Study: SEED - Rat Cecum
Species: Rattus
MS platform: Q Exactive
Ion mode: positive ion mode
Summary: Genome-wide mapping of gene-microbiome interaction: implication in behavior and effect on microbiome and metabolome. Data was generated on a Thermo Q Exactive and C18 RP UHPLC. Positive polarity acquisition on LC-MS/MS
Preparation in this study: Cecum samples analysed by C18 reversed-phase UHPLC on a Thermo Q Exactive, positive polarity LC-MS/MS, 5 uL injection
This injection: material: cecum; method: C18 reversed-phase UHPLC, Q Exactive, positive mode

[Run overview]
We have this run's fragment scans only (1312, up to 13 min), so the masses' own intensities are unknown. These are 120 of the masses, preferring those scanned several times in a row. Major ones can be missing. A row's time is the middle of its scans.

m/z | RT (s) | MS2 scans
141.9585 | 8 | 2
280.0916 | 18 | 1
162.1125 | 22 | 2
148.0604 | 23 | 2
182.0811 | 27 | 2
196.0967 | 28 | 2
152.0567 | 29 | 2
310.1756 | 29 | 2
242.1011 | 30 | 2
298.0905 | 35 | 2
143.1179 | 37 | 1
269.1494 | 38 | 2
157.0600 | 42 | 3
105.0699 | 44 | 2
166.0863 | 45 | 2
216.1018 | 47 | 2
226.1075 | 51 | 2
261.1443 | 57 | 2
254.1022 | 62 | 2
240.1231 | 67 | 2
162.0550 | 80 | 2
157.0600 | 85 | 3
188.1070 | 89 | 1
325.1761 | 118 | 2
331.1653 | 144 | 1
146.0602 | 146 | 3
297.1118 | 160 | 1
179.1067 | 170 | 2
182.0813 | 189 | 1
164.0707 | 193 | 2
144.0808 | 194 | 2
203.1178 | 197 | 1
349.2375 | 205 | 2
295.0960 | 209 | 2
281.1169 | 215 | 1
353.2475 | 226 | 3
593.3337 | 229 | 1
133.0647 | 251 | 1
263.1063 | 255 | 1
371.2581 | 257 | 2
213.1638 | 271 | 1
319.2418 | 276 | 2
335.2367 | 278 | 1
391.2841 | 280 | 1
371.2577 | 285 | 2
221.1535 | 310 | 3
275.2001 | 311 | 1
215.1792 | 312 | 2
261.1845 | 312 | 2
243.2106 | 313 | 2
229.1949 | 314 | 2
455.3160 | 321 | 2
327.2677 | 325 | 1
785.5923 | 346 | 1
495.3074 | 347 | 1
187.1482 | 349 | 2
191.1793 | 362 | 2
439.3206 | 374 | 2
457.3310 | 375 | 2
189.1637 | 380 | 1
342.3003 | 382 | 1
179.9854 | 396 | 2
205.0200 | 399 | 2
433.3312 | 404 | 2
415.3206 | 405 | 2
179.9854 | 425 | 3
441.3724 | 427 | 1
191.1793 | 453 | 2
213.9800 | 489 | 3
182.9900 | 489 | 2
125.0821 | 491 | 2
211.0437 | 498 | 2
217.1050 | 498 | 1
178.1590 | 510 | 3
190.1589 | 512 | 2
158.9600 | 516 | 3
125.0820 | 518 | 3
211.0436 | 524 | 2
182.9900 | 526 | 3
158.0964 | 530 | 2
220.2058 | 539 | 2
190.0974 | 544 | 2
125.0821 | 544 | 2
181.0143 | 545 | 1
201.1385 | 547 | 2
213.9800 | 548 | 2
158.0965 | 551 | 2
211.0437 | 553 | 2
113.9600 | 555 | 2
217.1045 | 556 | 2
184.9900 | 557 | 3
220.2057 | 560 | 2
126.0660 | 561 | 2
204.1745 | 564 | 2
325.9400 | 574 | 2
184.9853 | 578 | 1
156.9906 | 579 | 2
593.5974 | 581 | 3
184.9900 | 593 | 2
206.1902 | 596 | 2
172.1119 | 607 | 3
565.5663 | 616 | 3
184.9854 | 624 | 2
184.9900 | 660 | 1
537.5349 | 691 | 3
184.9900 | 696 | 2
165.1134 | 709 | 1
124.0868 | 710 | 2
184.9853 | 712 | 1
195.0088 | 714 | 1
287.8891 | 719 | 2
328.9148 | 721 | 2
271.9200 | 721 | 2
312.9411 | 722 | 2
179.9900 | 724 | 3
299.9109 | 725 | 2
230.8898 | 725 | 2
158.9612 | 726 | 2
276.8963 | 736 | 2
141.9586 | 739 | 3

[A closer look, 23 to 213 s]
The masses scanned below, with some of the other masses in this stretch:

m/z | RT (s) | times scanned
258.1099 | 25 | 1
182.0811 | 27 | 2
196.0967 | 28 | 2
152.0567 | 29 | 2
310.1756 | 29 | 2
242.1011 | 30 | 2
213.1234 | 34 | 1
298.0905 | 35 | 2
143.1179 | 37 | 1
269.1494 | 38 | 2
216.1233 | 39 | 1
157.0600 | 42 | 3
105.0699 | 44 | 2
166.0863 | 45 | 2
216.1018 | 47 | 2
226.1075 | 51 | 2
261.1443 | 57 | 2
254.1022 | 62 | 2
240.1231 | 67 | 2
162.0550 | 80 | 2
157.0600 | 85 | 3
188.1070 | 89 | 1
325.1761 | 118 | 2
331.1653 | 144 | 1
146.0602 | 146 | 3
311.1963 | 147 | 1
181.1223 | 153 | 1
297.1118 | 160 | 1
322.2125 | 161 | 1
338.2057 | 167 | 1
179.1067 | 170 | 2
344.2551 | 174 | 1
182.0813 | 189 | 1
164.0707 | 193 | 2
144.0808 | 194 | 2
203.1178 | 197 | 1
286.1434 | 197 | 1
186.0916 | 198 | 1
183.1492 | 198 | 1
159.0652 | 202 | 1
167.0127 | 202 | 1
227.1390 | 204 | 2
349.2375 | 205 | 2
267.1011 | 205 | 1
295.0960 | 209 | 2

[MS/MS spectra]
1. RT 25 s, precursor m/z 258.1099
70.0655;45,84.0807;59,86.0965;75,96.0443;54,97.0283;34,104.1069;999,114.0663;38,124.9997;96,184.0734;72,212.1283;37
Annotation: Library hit: Glycero-3-phosphocholine; C8H21NO6P; [M]+; C[N+](C)(C)CCOP(=O)(O)OCC(O)CO.
Annotated peaks: 86.0965 C5H12N+; 104.1069 C5H14NO+; 124.9997 C2H6O4P+; 184.0734 C5H15NO4P+

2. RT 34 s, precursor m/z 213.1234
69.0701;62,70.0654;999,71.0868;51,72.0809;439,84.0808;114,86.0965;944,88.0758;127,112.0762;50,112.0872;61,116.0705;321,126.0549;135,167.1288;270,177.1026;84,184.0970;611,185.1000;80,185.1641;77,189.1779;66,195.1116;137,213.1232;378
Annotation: The ion is C10H17N2O3+. Likely class: Carboxylic acids and derivatives.
Annotated peaks: 69.0701 C5H9+; 70.0654 C4H8N+; 72.0809 C4H10N+; 84.0808 C5H10N+; 86.0965 C5H12N+; 88.0758 C4H10NO+; 112.0762 C6H10NO+; 116.0705 C5H10NO2+; 126.0549 C6H8NO2+; 177.1026 C10H13N2O+; 184.0970 C9H14NO3+; 213.1232 precursor

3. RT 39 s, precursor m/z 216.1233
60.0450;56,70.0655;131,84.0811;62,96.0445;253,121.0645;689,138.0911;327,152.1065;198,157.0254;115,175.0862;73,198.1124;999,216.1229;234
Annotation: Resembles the [M+H]+ spectrum of swainsonine (OC1CN2CCCC(O)C2C1O, m/z 174.1125); the precursor differs by +C2H2O. (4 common, 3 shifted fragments) So [M+H]+ of C10H17NO4. The link is tentative.
Annotated peaks: 60.0450 C2H6NO+; 70.0655 C4H8N+; 84.0811 C5H10N+; 121.0645 C8H9O+; 138.0911 C8H12NO+; 152.1065 C9H14NO+; 198.1124 C10H16NO3+; 216.1229 precursor

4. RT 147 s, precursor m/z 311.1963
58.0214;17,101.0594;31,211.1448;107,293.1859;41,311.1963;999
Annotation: The ion is C16H27N2O4+.
Annotated peaks: 101.0594 C5H9O2+; 211.1448 C11H19N2O2+; 293.1859 C16H25N2O3+; 311.1963 precursor

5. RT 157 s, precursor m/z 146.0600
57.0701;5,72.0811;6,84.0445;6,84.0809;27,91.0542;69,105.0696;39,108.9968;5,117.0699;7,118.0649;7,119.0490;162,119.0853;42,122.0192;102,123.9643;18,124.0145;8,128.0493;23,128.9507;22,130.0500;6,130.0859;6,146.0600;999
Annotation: The ion is C9H8NO+.
Annotated peaks: 91.0542 C7H7+; 118.0649 C8H8N+; 119.0490 C8H7O+; 128.0493 C9H6N+; 146.0600 precursor

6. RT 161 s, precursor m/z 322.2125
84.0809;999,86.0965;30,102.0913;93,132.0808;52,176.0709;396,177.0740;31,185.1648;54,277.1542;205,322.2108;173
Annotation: Ion C17H28N3O3+; neutral C17H27N3O3, RDBE 6; structure open.
Annotated peaks: 84.0809 C5H10N+; 102.0913 C5H12NO+; 132.0808 C9H10N+; 176.0709 C10H10NO2+; 185.1648 C10H21N2O+; 277.1542 C15H21N2O3+; 322.2108 precursor

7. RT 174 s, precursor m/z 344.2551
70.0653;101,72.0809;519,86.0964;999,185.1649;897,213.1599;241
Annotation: Ion C17H34N3O4+, likely [M+H]+ of C17H33N3O4; structure open. Likely class: Polypeptides.
Annotated peaks: 70.0653 C4H8N+; 72.0809 C4H10N+; 86.0964 C5H12N+; 185.1649 C10H21N2O+; 213.1599 C11H21N2O2+

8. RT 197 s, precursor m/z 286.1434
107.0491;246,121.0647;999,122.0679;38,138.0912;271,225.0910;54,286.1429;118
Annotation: [M+H]+ of C17H19NO3, probably 3-(4-hydroxyphenyl)-N-[2-(4-hydroxyphenyl)ethyl]propanamide, O=C(CCc1ccc(O)cc1)NCCc1ccc(O)cc1. Likely class: Phenols.
Ranked candidates for C17H19NO3 [M+H]+: 3-(4-hydroxyphenyl)-N-[2-(4-hydroxyphenyl)ethyl]propanamide, O=C(CCc1ccc(O)cc1)NCCc1ccc(O)cc1 0.72; not listed 0.28
Annotated peaks: 107.0491 C7H7O+ hydroxybenzyl; 121.0647 C8H9O+; 138.0912 C8H12NO+; 225.0910 C15H13O2+; 286.1429 precursor

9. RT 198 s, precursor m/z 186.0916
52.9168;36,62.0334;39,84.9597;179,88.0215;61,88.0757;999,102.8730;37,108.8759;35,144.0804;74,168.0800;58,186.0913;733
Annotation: The ion is C12H12NO+. This scan alone may not settle the call.

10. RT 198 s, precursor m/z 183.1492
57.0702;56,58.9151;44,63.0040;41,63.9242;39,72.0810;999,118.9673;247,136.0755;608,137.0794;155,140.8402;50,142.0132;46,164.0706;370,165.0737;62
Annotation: The ion is C10H19N2O+. Some main peaks are unassigned, so the spectrum may be mixed.

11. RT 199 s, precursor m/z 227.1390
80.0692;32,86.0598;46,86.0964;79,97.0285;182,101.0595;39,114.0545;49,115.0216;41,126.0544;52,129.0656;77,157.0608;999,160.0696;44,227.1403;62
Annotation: Tentatively pentobarbital, CCCC(C)C1(CC)C(=O)NC(=O)NC1=O (C11H18N2O3, [M+H]+).
Ranked candidates for C11H18N2O3 [M+H]+: pentobarbital, CCCC(C)C1(CC)C(=O)NC(=O)NC1=O 0.62; Amobarbital, CCC1(CCC(C)C)C(=O)N=C(O)NC1=O 0.14; 5-ethyl-5-pentan-3-yl-1,3-diazinane-2,4,6-trione, CCC(CC)C1(CC)C(=O)NC(=O)NC1=O 0.08; not listed 0.16
Annotated peaks: 86.0598 C4H8NO+; 86.0964 C5H12N+; 97.0285 C5H5O2+; 114.0545 C5H8NO2+; 126.0544 C6H8NO2+; 129.0656 C5H9N2O2+; 157.0608 C6H9N2O3+; 227.1403 precursor

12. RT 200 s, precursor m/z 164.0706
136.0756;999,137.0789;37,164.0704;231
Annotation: The ion is C9H10NO2+. This scan alone may not settle the call.
Annotated peaks: 136.0756 C8H10NO+; 164.0704 precursor

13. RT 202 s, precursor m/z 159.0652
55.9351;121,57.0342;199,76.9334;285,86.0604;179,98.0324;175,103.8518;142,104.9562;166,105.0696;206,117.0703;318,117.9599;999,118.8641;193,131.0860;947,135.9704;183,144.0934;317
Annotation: Tentative composition C7H11O4+. This scan alone may not settle the call.

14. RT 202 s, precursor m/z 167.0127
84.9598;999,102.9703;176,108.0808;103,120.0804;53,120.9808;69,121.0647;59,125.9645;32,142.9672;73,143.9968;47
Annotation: Probably not a sample metabolite as such: calcium adduct ion, CaC5H7N2O2+.

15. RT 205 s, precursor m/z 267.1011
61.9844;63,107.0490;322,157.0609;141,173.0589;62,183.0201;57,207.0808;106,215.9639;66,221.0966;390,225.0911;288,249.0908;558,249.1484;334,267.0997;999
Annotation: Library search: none. No formula scored well. Precursor loses H2O to 249.0908, C2H2O to 225.0911, CH2O2 to 221.0966, C2H4O2 to 207.0808. Fragments with one fitting formula: 107.0490 C7H7O+.

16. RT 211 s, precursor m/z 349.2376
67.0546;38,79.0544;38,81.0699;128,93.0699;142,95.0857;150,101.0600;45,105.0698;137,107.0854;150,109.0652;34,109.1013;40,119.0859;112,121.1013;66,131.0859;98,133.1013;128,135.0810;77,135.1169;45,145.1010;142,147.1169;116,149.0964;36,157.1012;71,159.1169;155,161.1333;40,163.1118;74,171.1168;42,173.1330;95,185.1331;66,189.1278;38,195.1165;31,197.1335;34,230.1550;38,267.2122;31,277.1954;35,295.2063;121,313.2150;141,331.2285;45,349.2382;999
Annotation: Tentatively Alfadolone, CC12CC(=O)C3C(CCC4CC(O)CCC43C)C1CCC2C(=O)CO (C21H32O4, [M+H]+). Likely class: Steroids and steroid derivatives.
Ranked candidates for C21H32O4 [M+H]+: Alfadolone, CC12CC(=O)C3C(CCC4CC(O)CCC43C)C1CCC2C(=O)CO 0.53; CC(=O)C1(O)CCC2C3CCC4CC(O)CCC4(C)C3C(=O)CC21C 0.08; not listed 0.39
Annotated peaks: 67.0546 C5H7+; 79.0544 C6H7+; 81.0699 C6H9+; 93.0699 C7H9+; 95.0857 C7H11+; 101.0600 C5H9O2+; 105.0698 C8H9+; 107.0854 C8H11+; 109.0652 C7H9O+; 109.1013 C8H13+; 119.0859 C9H11+; 121.1013 C9H13+; 131.0859 C10H11+; 133.1013 C10H13+; 135.0810 C9H11O+; 135.1169 C10H15+; 145.1010 C11H13+; 147.1169 C11H15+; 149.0964 C10H13O+; 157.1012 C12H13+; 159.1169 C12H15+; 161.1333 C12H17+; 163.1118 C11H15O+; 171.1168 C13H15+; 173.1330 C13H17+; 185.1331 C14H17+; 189.1278 C13H17O+; 277.1954 C21H25+; 295.2063 C21H27O+; 313.2150 C21H29O2+; 349.2382 precursor

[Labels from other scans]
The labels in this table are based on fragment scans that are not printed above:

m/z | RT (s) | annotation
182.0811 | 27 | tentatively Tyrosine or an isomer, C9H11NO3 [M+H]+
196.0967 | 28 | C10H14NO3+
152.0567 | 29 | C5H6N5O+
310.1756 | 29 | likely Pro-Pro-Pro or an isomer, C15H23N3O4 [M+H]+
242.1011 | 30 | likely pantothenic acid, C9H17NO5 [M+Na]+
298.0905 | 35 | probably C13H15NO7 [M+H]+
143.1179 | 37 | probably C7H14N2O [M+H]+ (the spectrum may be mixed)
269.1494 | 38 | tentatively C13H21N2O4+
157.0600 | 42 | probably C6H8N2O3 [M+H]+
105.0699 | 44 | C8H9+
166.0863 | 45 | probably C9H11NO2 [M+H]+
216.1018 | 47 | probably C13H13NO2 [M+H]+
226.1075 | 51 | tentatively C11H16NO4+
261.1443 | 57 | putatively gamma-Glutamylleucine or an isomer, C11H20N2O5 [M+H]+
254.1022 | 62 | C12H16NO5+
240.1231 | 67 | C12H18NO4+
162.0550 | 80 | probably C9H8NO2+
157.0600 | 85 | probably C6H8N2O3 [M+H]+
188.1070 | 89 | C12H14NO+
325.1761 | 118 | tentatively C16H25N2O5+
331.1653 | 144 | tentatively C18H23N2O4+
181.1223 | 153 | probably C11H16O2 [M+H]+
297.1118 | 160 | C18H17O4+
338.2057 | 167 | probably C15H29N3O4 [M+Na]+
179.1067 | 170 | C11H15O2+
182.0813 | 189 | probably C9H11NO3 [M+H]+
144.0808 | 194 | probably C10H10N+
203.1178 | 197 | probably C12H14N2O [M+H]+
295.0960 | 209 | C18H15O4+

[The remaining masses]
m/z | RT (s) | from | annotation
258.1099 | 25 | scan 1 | putatively Glycero-3-phosphocholine, C8H21NO6P [M]+
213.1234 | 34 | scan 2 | C10H17N2O3+
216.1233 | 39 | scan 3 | probably C10H17NO4 [M+H]+
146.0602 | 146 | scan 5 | C9H8NO+
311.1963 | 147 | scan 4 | C16H27N2O4+
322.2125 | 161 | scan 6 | C17H28N3O3+
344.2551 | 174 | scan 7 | probably C17H33N3O4 [M+H]+
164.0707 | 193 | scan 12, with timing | probably [M+H-H2O]+ of the molecule that gives 182.0813 (C9H11NO3)
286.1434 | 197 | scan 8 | likely 3-(4-hydroxyphenyl)-N-[2-(4-hydroxyphenyl)ethyl]propanamide, C17H19NO3 [M+H]+
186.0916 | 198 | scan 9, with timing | probably [M+H-NH3]+ of the molecule that gives 203.1178 (C12H14N2O)
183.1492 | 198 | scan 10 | probably C10H19N2O+ (the spectrum may be mixed)
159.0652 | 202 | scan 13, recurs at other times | tentatively C7H11O4+ (perhaps background, or a peak's tail)
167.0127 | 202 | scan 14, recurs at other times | probably a calcium adduct ion (perhaps background, or a peak's tail)
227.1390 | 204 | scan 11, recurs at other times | tentatively pentobarbital, C11H18N2O3 [M+H]+ (perhaps background, or a peak's tail)
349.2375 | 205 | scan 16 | tentatively Alfadolone, C21H32O4 [M+H]+
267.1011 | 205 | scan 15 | not assigned

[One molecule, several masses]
- At 189 s, 2 masses probably come from one molecule, C9H11NO3: 182.0813 [M+H]+ and 164.0707 [M+H-H2O]+.
- At 197 s, 2 masses probably come from one molecule, C12H14N2O: 203.1178 [M+H]+ and 186.0916 [M+H-NH3]+.